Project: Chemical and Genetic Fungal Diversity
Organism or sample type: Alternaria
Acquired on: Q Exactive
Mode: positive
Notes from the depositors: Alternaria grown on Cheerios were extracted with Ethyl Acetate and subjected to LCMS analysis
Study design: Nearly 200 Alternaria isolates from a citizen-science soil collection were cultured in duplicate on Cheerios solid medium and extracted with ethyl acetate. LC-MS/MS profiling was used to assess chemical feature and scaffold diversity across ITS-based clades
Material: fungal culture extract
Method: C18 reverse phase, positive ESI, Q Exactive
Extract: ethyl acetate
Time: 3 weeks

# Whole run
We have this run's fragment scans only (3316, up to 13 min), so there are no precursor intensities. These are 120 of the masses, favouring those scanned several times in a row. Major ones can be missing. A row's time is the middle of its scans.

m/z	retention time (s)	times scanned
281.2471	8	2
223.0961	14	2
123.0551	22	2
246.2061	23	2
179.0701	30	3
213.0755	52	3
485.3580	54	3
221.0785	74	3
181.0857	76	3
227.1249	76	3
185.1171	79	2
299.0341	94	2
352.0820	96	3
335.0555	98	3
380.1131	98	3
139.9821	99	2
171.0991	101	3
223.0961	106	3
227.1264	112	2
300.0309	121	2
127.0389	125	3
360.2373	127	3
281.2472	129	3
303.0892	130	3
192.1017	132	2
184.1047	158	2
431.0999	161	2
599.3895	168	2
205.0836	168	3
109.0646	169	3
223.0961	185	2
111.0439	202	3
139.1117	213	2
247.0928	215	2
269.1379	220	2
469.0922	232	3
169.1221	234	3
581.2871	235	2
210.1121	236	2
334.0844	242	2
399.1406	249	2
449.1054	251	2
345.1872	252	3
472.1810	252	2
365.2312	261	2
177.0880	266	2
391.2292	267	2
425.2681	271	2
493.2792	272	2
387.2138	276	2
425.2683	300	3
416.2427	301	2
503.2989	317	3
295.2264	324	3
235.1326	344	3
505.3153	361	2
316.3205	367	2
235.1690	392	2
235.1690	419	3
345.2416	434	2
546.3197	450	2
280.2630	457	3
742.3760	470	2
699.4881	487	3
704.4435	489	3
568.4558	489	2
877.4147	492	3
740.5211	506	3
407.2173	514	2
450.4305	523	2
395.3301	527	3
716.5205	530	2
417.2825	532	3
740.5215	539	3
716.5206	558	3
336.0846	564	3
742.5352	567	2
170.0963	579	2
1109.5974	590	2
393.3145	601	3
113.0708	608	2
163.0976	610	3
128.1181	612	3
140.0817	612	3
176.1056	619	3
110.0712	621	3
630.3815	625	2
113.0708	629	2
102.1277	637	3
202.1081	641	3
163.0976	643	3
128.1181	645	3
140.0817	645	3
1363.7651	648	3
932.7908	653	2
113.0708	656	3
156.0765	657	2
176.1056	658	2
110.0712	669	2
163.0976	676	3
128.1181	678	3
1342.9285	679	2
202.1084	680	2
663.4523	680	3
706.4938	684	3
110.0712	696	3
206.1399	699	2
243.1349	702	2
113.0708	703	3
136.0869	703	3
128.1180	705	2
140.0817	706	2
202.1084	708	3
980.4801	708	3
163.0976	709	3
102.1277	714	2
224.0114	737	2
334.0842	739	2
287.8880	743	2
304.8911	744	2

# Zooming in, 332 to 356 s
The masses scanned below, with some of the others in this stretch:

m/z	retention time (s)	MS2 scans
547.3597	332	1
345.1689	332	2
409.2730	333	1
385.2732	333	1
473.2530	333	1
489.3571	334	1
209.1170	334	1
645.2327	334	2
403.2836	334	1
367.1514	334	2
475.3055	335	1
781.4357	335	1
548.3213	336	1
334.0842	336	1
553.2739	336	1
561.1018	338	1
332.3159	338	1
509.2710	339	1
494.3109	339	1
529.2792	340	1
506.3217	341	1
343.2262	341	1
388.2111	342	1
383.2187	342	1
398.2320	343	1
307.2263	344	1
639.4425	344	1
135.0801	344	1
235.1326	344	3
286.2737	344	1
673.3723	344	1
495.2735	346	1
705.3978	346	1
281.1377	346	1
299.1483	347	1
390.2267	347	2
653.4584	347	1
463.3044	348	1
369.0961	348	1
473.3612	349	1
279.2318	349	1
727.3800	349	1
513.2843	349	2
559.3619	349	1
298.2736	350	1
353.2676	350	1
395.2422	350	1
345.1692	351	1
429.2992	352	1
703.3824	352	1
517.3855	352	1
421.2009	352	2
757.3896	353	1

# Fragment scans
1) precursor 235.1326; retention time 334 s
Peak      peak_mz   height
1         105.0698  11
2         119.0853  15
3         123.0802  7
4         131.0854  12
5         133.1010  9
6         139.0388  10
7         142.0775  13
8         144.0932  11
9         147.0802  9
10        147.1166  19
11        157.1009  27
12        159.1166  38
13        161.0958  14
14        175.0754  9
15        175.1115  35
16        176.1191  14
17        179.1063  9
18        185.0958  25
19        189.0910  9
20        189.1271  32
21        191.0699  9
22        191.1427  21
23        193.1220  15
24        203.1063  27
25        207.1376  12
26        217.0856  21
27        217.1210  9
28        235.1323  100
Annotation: Composition C14H19O3+; not identified further. Class: Pyrans.
Peak formulas, by exact mass:
  105.0698: C8H9+
  119.0853: C9H11+
  123.0802: C8H11O+
  131.0854: C10H11+
  133.1010: C10H13+
  139.0388: C7H7O3+
  142.0775: C11H10+•
  144.0932: C11H12+•
  147.0802: C10H11O+
  147.1166: C11H15+
  157.1009: C12H13+
  159.1166: C12H15+
  161.0958: C11H13O+
  175.0754: C11H11O2+
  175.1115: C12H15O+
  176.1191: C12H16O+•
  179.1063: C11H15O2+
  185.0958: C13H13O+
  189.0910: C12H13O2+
  189.1271: C13H17O+
  191.0699: C11H11O3+
  191.1427: C13H19O+
  193.1220: C12H17O2+
  203.1063: C13H15O2+
  207.1376: C13H19O2+
  235.1323: C14H19O3+ (precursor)

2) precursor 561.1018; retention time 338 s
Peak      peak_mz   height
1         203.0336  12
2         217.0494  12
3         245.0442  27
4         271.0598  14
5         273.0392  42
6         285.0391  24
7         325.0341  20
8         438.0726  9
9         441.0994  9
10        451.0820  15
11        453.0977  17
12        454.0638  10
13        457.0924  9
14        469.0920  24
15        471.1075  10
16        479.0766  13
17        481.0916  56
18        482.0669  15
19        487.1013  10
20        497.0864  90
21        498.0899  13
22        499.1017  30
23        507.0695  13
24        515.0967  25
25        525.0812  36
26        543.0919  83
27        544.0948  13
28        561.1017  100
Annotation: Composition C29H21O12+; not identified further.
Peak formulas, by exact mass:
  203.0336: C11H7O4+
  217.0494: C12H9O4+
  245.0442: C13H9O5+
  271.0598: C15H11O5+
  273.0392: C14H9O6+
  285.0391: C15H9O6+
  325.0341: C17H9O7+
  451.0820: C27H15O7+
  453.0977: C27H17O7+
  457.0924: C26H17O8+
  469.0920: C27H17O8+
  471.1075: C27H19O8+
  479.0766: C28H15O8+
  481.0916: C28H17O8+
  487.1013: C27H19O9+
  497.0864: C28H17O9+
  499.1017: C28H19O9+
  507.0695: C29H15O9+
  515.0967: C28H19O10+
  525.0812: C29H17O10+
  543.0919: C29H19O11+
  561.1017: C29H21O12+ (precursor)

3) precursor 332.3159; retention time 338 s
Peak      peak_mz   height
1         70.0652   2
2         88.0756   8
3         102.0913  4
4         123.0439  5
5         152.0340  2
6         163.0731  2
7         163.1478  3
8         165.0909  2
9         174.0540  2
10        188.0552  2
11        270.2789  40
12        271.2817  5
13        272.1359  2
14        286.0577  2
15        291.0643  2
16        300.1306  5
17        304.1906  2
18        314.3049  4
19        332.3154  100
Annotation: Composition C19H42NO3+; not identified further.
Peak formulas, by exact mass:
  163.1478: C12H19+
  270.2789: C17H36NO+
  314.3049: C19H40NO2+
  332.3154: C19H42NO3+ (precursor)

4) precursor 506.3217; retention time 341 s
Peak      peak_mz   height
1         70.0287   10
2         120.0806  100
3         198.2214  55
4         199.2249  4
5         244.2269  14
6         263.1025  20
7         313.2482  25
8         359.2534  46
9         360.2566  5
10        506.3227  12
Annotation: C27H44N3O6+; most likely C27H43N3O6 as [M+H]+. No structure assigned.
Peak formulas, by exact mass:
  70.0287: C3H4NO+
  120.0806: C8H10N+
  198.2214: C13H28N+
  244.2269: C14H30NO2+
  263.1025: C13H15N2O4+
  313.2482: C17H33N2O3+
  359.2534: C18H35N2O5+
  506.3227: C27H44N3O6+ (precursor)

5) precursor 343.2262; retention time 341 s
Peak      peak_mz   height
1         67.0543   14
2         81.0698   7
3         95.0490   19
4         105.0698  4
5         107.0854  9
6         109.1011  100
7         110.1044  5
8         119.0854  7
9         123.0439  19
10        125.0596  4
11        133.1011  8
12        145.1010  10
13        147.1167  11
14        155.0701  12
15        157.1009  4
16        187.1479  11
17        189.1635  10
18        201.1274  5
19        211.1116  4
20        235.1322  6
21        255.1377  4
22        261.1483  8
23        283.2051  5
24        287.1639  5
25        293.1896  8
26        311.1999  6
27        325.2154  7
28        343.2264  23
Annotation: Composition C22H31O3+; not identified further.
Peak formulas, by exact mass:
  67.0543: C5H7+
  81.0698: C6H9+
  95.0490: C6H7O+
  105.0698: C8H9+
  107.0854: C8H11+
  109.1011: C8H13+
  119.0854: C9H11+
  123.0439: C7H7O2+
  125.0596: C7H9O2+
  133.1011: C10H13+
  145.1010: C11H13+
  147.1167: C11H15+
  155.0701: C8H11O3+
  157.1009: C12H13+
  187.1479: C14H19+
  189.1635: C14H21+
  201.1274: C14H17O+
  211.1116: C15H15O+
  235.1322: C14H19O3+
  255.1377: C17H19O2+
  261.1483: C16H21O3+
  283.2051: C20H27O+
  287.1639: C18H23O3+
  293.1896: C21H25O+
  311.1999: C21H27O2+
  325.2154: C22H29O2+
  343.2264: C22H31O3+ (precursor)

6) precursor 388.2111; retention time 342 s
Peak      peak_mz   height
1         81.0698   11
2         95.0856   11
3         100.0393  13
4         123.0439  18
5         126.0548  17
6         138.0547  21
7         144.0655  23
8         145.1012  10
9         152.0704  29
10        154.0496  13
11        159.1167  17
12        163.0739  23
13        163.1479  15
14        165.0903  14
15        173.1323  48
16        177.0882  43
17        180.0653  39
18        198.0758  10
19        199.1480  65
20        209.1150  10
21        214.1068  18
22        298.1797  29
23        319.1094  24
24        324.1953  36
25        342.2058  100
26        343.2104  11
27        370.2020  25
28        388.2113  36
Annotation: C22H30NO5+; most likely C22H29NO5 as [M+H]+. No structure assigned.
Peak formulas, by exact mass:
  81.0698: C6H9+
  95.0856: C7H11+
  100.0393: C4H6NO2+
  123.0439: C7H7O2+
  126.0548: C6H8NO2+
  138.0547: C7H8NO2+
  144.0655: C6H10NO3+
  145.1012: C11H13+
  152.0704: C8H10NO2+
  154.0496: C7H8NO3+
  159.1167: C12H15+
  163.1479: C12H19+
  165.0903: C10H13O2+
  173.1323: C13H17+
  180.0653: C9H10NO3+
  198.0758: C9H12NO4+
  199.1480: C15H19+
  214.1068: C10H16NO4+
  298.1797: C19H24NO2+
  324.1953: C21H26NO2+
  342.2058: C21H28NO3+
  370.2020: C22H28NO4+
  388.2113: C22H30NO5+ (precursor)

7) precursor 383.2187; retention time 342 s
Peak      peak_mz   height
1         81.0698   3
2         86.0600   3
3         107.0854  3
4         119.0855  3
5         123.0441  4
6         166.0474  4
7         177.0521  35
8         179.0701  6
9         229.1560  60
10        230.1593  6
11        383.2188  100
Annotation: C22H32NaO4+; most likely C22H32O4 as [M+Na]+. No structure assigned. Class: Prenol lipids.
Peak formulas, by exact mass:
  81.0698: C6H9+
  107.0854: C8H11+
  119.0855: C9H11+
  123.0441: C7H7O2+
  177.0521: C8H10NaO3+
  179.0701: C10H11O3+
  229.1560: C14H22NaO+
  383.2188: C22H32NaO4+ (precursor)

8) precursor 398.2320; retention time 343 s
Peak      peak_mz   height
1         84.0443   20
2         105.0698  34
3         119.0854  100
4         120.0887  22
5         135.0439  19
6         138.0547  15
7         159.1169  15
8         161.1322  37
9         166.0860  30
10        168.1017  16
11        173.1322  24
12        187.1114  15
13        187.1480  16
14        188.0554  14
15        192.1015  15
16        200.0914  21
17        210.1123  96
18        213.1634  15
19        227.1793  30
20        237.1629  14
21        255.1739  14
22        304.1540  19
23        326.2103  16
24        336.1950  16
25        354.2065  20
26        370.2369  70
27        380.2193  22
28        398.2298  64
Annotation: C24H32NO4+; most likely C24H31NO4 as [M+H]+. No structure assigned.
Peak formulas, by exact mass:
  84.0443: C4H6NO+
  105.0698: C8H9+
  119.0854: C9H11+
  135.0439: C8H7O2+
  138.0547: C7H8NO2+
  159.1169: C12H15+
  161.1322: C12H17+
  166.0860: C9H12NO2+
  168.1017: C9H14NO2+
  173.1322: C13H17+
  187.1114: C13H15O+
  187.1480: C14H19+
  192.1015: C11H14NO2+
  200.0914: C9H14NO4+
  210.1123: C11H16NO3+
  213.1634: C16H21+
  227.1793: C17H23+
  237.1629: C18H21+
  255.1739: C18H23O+
  304.1540: C17H22NO4+
  326.2103: C21H28NO2+
  336.1950: C22H26NO2+
  354.2065: C22H28NO3+
  370.2369: C23H32NO3+
  398.2298: C24H32NO4+ (precursor)
Possible structures for C24H31NO4 [M+H]+ (probability):
  Altercrasin E, CC=CC1C=C2C=CC3CC(C)CCC3C2(C)C(=O)C12C(=O)NC(C(C)O)C2=O (0.10)
  CC=CC=CC1C=CC2CC(C)C=CC2C1(C)C(O)=C1C(=O)NC(C(C)O)C1=O (in silico) (0.10)
  other (0.80)

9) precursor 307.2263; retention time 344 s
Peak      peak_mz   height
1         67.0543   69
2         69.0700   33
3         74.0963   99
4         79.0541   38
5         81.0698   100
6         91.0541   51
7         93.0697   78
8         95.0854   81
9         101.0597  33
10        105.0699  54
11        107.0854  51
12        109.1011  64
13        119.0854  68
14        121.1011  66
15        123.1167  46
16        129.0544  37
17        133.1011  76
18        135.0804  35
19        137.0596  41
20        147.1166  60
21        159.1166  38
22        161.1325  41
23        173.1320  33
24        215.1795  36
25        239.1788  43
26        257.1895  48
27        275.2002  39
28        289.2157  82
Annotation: Composition C19H31O3+; not identified further.
Peak formulas, by exact mass:
  67.0543: C5H7+
  69.0700: C5H9+
  79.0541: C6H7+
  81.0698: C6H9+
  91.0541: C7H7+
  93.0697: C7H9+
  95.0854: C7H11+
  101.0597: C5H9O2+
  105.0699: C8H9+
  107.0854: C8H11+
  109.1011: C8H13+
  119.0854: C9H11+
  121.1011: C9H13+
  123.1167: C9H15+
  129.0544: C6H9O3+
  133.1011: C10H13+
  135.0804: C9H11O+
  137.0596: C8H9O2+
  147.1166: C11H15+
  159.1166: C12H15+
  161.1325: C12H17+
  173.1320: C13H17+
  215.1795: C16H23+
  239.1788: C18H23+
  257.1895: C18H25O+
  275.2002: C18H27O2+
  289.2157: C19H29O2+

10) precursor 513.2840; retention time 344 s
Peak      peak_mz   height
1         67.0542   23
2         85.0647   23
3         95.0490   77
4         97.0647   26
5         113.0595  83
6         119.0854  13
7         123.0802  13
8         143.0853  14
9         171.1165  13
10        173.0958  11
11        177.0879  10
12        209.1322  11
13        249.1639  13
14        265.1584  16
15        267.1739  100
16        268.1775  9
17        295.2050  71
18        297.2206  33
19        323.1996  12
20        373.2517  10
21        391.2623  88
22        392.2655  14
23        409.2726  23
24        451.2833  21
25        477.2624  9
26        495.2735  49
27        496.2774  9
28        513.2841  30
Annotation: Composition C30H41O7+; not identified further.
Peak formulas, by exact mass:
  67.0542: C5H7+
  85.0647: C5H9O+
  95.0490: C6H7O+
  97.0647: C6H9O+
  113.0595: C6H9O2+
  119.0854: C9H11+
  123.0802: C8H11O+
  143.0853: C11H11+
  171.1165: C13H15+
  173.0958: C12H13O+
  209.1322: C16H17+
  249.1639: C19H21+
  265.1584: C19H21O+
  267.1739: C19H23O+
  295.2050: C21H27O+
  297.2206: C21H29O+
  323.1996: C22H27O2+
  373.2517: C27H33O+
  391.2623: C27H35O2+
  409.2726: C27H37O3+
  451.2833: C29H39O4+
  477.2624: C30H37O5+
  495.2735: C30H39O6+
  513.2841: C30H41O7+ (precursor)

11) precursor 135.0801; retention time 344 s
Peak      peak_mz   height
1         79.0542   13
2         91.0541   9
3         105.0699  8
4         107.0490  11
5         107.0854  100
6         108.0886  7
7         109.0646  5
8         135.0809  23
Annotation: Composition C9H11O+; not identified further.
Peak formulas, by exact mass:
  79.0542: C6H7+
  91.0541: C7H7+
  105.0699: C8H9+
  107.0490: C7H7O+
  107.0854: C8H11+
  109.0646: C7H9O+
  135.0809: C9H11O+ (precursor)

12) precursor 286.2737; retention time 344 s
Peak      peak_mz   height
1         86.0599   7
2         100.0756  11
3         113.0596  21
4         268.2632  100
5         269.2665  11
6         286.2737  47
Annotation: C17H36NO2+; most likely C17H35NO2 as [M+H]+. No structure assigned.
Peak formulas, by exact mass:
  86.0599: C4H8NO+
  100.0756: C5H10NO+
  113.0596: C6H9O2+
  268.2632: C17H34NO+
  286.2737: C17H36NO2+ (precursor)

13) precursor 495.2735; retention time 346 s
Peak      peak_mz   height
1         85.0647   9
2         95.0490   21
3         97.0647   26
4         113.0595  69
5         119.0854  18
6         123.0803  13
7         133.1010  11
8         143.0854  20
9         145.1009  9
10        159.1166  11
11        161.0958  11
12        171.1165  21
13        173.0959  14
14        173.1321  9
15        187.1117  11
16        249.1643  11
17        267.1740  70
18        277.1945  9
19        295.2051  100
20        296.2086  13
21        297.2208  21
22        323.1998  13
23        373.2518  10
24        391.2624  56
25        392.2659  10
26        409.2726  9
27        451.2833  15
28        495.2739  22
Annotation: Composition C30H39O6+; not identified further. This ion alone may not settle the call.
Peak formulas, by exact mass:
  85.0647: C5H9O+
  95.0490: C6H7O+
  97.0647: C6H9O+
  113.0595: C6H9O2+
  119.0854: C9H11+
  123.0803: C8H11O+
  133.1010: C10H13+
  143.0854: C11H11+
  145.1009: C11H13+
  159.1166: C12H15+
  161.0958: C11H13O+
  171.1165: C13H15+
  173.0959: C12H13O+
  173.1321: C13H17+
  187.1117: C13H15O+
  249.1643: C19H21+
  267.1740: C19H23O+
  277.1945: C21H25+
  295.2051: C21H27O+
  297.2208: C21H29O+
  323.1998: C22H27O2+
  373.2518: C27H33O+
  391.2624: C27H35O2+
  409.2726: C27H37O3+
  451.2833: C29H39O4+
  495.2739: C30H39O6+ (precursor)

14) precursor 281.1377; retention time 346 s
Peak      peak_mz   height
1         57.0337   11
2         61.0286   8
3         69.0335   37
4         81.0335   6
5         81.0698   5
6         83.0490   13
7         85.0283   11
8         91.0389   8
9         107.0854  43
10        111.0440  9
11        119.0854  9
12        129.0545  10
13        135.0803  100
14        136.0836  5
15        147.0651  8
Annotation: Composition C15H21O5+; not identified further.
Peak formulas, by exact mass:
  57.0337: C3H5O+
  61.0286: C2H5O2+
  69.0335: C4H5O+
  81.0335: C5H5O+
  81.0698: C6H9+
  83.0490: C5H7O+
  85.0283: C4H5O2+
  91.0389: C3H7O3+
  107.0854: C8H11+
  111.0440: C6H7O2+
  119.0854: C9H11+
  129.0545: C6H9O3+
  135.0803: C9H11O+
  147.0651: C6H11O4+
Possible structures for C15H22O6 [M+H-H2O]+ (probability):
  Cc1ccc(C2OC(CO)C(O)C(C(O)CO)O2)cc1C (0.27)
  Cc1ccc(C2OCC(O)C(C(O)C(O)CO)O2)cc1C (0.09)
  Cc1ccc(C2OCC(O)C(C(O)C(O)CO)O2)c(C)c1 (0.07)
  other (0.57)

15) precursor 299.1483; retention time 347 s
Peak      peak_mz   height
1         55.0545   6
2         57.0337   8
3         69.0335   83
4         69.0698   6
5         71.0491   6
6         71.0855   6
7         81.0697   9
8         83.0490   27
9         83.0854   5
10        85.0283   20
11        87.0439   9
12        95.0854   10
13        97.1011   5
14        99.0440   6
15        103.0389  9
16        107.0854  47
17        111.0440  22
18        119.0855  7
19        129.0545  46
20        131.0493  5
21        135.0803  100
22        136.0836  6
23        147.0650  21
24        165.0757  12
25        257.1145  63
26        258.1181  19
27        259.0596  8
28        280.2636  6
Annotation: C15H23O6+; most likely C15H22O6 as [M+H]+. No structure assigned.
Peak formulas, by exact mass:
  55.0545: C4H7+
  57.0337: C3H5O+
  69.0335: C4H5O+
  69.0698: C5H9+
  71.0491: C4H7O+
  71.0855: C5H11+
  81.0697: C6H9+
  83.0490: C5H7O+
  83.0854: C6H11+
  85.0283: C4H5O2+
  87.0439: C4H7O2+
  95.0854: C7H11+
  97.1011: C7H13+
  99.0440: C5H7O2+
  103.0389: C4H7O3+
  107.0854: C8H11+
  111.0440: C6H7O2+
  119.0855: C9H11+
  129.0545: C6H9O3+
  131.0493: C9H7O+
  135.0803: C9H11O+
  147.0650: C6H11O4+
  165.0757: C6H13O5+
Possible structures for C15H22O6 [M+H]+ (probability):
  Cc1ccc(C2OCC(O)C(C(O)C(O)CO)O2)cc1C (0.14)
  Cc1ccc(C2OC(CO)C(O)C(C(O)CO)O2)cc1C (0.11)
  Cc1ccc(C2OCC(O)C(C(O)C(O)CO)O2)c(C)c1 (0.05)
  other (0.70)

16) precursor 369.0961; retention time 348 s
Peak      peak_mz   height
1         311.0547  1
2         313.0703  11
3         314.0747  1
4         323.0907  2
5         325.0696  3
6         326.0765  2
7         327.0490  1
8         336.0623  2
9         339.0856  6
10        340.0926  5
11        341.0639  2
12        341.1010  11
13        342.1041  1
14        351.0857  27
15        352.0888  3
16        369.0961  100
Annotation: C20H17O7+; most likely C20H16O7 as [M+H]+. No structure assigned. Class: Anthracenes.
Peak formulas, by exact mass:
  311.0547: C17H11O6+
  313.0703: C17H13O6+
  323.0907: C19H15O5+
  325.0696: C18H13O6+
  327.0490: C17H11O7+
  339.0856: C19H15O6+
  340.0926: C19H16O6+•
  341.0639: C18H13O7+
  341.1010: C19H17O6+
  351.0857: C20H15O6+
  369.0961: C20H17O7+ (precursor)
Possible structures for C20H16O7 [M+H]+ (probability):
  COc1cc(O)c2c(c1)C(=O)c1cc(OC)c3c(c1C2=O)OC1OCCC31 (0.07)
  6,8-O-Dimethylversicolorin B, COc1cc(OC)c2c(c1)C(=O)c1cc3c(c(O)c1C2=O)C1CCOC1O3 (0.04)
  Aversin, COc1cc(O)c2c(c1)C(=O)c1cc3c(c(OC)c1C2=O)C1CCOC1O3 (0.03)
  other (0.86)

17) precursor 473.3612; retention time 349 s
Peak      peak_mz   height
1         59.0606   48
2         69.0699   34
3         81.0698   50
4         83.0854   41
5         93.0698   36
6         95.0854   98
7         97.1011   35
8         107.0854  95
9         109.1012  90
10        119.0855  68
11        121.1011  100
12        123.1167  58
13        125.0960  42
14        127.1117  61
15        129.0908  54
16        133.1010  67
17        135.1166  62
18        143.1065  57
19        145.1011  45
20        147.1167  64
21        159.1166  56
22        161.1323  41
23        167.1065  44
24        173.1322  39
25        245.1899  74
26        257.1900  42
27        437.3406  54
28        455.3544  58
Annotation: Composition C30H49O4+; not identified further.
Peak formulas, by exact mass:
  69.0699: C5H9+
  81.0698: C6H9+
  83.0854: C6H11+
  93.0698: C7H9+
  95.0854: C7H11+
  97.1011: C7H13+
  107.0854: C8H11+
  109.1012: C8H13+
  119.0855: C9H11+
  121.1011: C9H13+
  123.1167: C9H15+
  125.0960: C8H13O+
  127.1117: C8H15O+
  129.0908: C7H13O2+
  133.1010: C10H13+
  135.1166: C10H15+
  143.1065: C8H15O2+
  145.1011: C11H13+
  147.1167: C11H15+
  159.1166: C12H15+
  161.1323: C12H17+
  167.1065: C10H15O2+
  173.1322: C13H17+
  245.1899: C17H25O+
  257.1900: C18H25O+
  437.3406: C30H45O2+

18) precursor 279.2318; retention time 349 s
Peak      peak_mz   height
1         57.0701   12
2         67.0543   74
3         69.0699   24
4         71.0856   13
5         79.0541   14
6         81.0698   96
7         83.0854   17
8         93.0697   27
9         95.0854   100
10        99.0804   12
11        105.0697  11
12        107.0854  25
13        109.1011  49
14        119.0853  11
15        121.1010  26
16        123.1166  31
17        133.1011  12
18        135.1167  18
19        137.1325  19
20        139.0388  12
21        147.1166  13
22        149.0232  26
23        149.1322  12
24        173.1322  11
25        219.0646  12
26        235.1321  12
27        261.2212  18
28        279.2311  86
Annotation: Composition C18H31O2+; not identified further. Class: Fatty Acyls.
Peak formulas, by exact mass:
  57.0701: C4H9+
  67.0543: C5H7+
  69.0699: C5H9+
  71.0856: C5H11+
  79.0541: C6H7+
  81.0698: C6H9+
  83.0854: C6H11+
  93.0697: C7H9+
  95.0854: C7H11+
  99.0804: C6H11O+
  105.0697: C8H9+
  107.0854: C8H11+
  109.1011: C8H13+
  119.0853: C9H11+
  121.1010: C9H13+
  123.1166: C9H15+
  133.1011: C10H13+
  135.1167: C10H15+
  137.1325: C10H17+
  147.1166: C11H15+
  149.1322: C11H17+
  261.2212: C18H29O+
  279.2311: C18H31O2+ (precursor)

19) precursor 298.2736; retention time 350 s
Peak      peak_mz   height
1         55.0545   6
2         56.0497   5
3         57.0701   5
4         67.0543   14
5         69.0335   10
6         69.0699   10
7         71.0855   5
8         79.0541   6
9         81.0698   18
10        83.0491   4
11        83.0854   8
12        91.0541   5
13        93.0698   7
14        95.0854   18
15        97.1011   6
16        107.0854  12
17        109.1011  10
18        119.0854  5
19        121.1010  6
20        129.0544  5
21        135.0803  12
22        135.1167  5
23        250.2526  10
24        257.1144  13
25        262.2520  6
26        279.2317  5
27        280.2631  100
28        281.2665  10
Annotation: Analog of SPB 17:1;O2; mass difference +12.0000, +C. So [M+H]+ of C18H35NO2. Treat the relationship as a lead only.
Peak formulas, by exact mass:
  55.0545: C4H7+
  56.0497: C3H6N+
  57.0701: C4H9+
  67.0543: C5H7+
  69.0335: C4H5O+
  69.0699: C5H9+
  71.0855: C5H11+
  79.0541: C6H7+
  81.0698: C6H9+
  83.0491: C5H7O+
  83.0854: C6H11+
  91.0541: C7H7+
  93.0698: C7H9+
  95.0854: C7H11+
  97.1011: C7H13+
  107.0854: C8H11+
  109.1011: C8H13+
  119.0854: C9H11+
  121.1010: C9H13+
  135.1167: C10H15+
  250.2526: C17H32N+
  262.2520: C18H32N+
  280.2631: C18H34NO+

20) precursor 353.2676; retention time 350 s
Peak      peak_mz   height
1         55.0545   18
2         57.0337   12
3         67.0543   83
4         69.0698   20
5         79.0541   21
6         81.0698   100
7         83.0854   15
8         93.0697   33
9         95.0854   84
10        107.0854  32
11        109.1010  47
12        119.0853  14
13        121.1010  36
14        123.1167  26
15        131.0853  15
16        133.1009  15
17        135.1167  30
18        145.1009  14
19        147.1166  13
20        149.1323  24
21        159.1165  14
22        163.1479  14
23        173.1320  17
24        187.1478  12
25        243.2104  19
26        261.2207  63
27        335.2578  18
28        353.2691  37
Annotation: [M+H]+ of MG 18:3, C21H36O4.
Peak formulas, by exact mass:
  55.0545: C4H7+
  57.0337: C3H5O+
  67.0543: C5H7+
  69.0698: C5H9+
  79.0541: C6H7+
  81.0698: C6H9+
  83.0854: C6H11+
  93.0697: C7H9+
  95.0854: C7H11+
  107.0854: C8H11+
  109.1010: C8H13+
  119.0853: C9H11+
  121.1010: C9H13+
  123.1167: C9H15+
  131.0853: C10H11+
  133.1009: C10H13+
  135.1167: C10H15+
  145.1009: C11H13+
  147.1166: C11H15+
  149.1323: C11H17+
  159.1165: C12H15+
  163.1479: C12H19+
  173.1320: C13H17+
  187.1478: C14H19+
  243.2104: C18H27+
  261.2207: C18H29O+
  335.2578: C21H35O3+
  353.2691: C21H37O4+ (precursor)

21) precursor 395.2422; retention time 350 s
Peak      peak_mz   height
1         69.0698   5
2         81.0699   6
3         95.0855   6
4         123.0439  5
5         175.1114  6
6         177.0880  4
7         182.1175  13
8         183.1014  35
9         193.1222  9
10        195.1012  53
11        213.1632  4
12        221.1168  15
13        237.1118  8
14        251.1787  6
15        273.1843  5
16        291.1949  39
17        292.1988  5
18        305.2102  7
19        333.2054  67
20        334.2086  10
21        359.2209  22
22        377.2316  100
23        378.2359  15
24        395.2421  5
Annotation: Best ion formula, uncertain: C22H35O6+.
Peak formulas, by exact mass:
  69.0698: C5H9+
  81.0699: C6H9+
  95.0855: C7H11+
  123.0439: C7H7O2+
  175.1114: C12H15O+
  183.1014: C10H15O3+
  193.1222: C12H17O2+
  195.1012: C11H15O3+
  213.1632: C16H21+
  221.1168: C13H17O3+
  237.1118: C13H17O4+
  251.1787: C19H23+
  273.1843: C18H25O2+
  291.1949: C18H27O3+
  305.2102: C19H29O3+
  333.2054: C20H29O4+
  359.2209: C22H31O4+
  377.2316: C22H33O5+
  395.2421: C22H35O6+ (precursor)

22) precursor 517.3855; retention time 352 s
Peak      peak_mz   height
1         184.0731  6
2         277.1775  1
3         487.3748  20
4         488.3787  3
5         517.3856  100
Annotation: Neutral losses: CH2O to 487.3748. Tentative formulas, best first: C30H54NaO5+, score 0.27.

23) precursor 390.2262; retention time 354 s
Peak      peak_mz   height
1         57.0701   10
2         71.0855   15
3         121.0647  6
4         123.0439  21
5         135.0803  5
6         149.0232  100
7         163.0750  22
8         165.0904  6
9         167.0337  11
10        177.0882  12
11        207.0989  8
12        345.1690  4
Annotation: C22H32NO5+; most likely C22H28O5 as [M+NH4]+. No structure assigned.
Peak formulas, by exact mass:
  57.0701: C4H9+
  71.0855: C5H11+
  121.0647: C8H9O+
  123.0439: C7H7O2+
  135.0803: C9H11O+
  149.0232: C8H5O3+
  163.0750: C10H11O2+
  165.0904: C10H13O2+
  167.0337: C8H7O4+
  345.1690: C20H25O5+

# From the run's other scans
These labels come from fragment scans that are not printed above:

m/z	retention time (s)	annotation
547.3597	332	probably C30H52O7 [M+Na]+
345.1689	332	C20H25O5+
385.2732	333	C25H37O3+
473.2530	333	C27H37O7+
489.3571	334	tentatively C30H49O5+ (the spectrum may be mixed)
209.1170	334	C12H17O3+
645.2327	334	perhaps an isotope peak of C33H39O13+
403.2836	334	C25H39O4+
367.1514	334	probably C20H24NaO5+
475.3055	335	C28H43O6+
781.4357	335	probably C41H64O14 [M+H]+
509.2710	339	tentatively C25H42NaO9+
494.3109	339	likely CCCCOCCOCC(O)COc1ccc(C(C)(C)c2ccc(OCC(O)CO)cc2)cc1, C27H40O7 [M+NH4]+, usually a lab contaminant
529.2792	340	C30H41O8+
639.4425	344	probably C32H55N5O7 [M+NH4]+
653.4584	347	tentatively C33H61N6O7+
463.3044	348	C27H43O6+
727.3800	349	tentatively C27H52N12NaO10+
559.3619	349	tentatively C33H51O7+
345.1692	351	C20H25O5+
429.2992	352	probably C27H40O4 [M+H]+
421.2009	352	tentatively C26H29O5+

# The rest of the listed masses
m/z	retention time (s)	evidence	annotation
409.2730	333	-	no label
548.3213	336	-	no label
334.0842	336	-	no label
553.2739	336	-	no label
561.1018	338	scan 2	C29H21O12+
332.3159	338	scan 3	C19H42NO3+
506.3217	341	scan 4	probably C27H43N3O6 [M+H]+
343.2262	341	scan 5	C22H31O3+
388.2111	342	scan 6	probably C22H29NO5 [M+H]+
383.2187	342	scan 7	probably C22H32O4 [M+Na]+
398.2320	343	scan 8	probably C24H31NO4 [M+H]+
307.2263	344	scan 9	C19H31O3+
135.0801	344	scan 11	C9H11O+
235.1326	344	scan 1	C14H19O3+
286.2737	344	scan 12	probably C17H35NO2 [M+H]+
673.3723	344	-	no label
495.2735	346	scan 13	probably C30H39O6+
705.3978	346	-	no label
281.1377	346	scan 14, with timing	probably [M+H-H2O]+ of the molecule that gives 299.1483 (C15H22O6)
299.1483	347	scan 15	probably C15H22O6 [M+H]+
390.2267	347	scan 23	probably C22H28O5 [M+NH4]+
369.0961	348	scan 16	probably C20H16O7 [M+H]+
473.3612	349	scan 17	C30H49O4+
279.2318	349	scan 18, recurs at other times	C18H31O2+ (perhaps background, or a peak's tail)
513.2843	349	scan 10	C30H41O7+
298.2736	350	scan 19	probably C18H35NO2 [M+H]+
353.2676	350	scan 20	MG 18:3, C21H36O4 [M+H]+
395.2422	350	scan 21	tentatively C22H35O6+
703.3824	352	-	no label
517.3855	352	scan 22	no label
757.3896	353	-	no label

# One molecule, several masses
- At 347 s, 2 masses probably come from one molecule, C15H22O6: 299.1483 [M+H]+ and 281.1377 [M+H-H2O]+.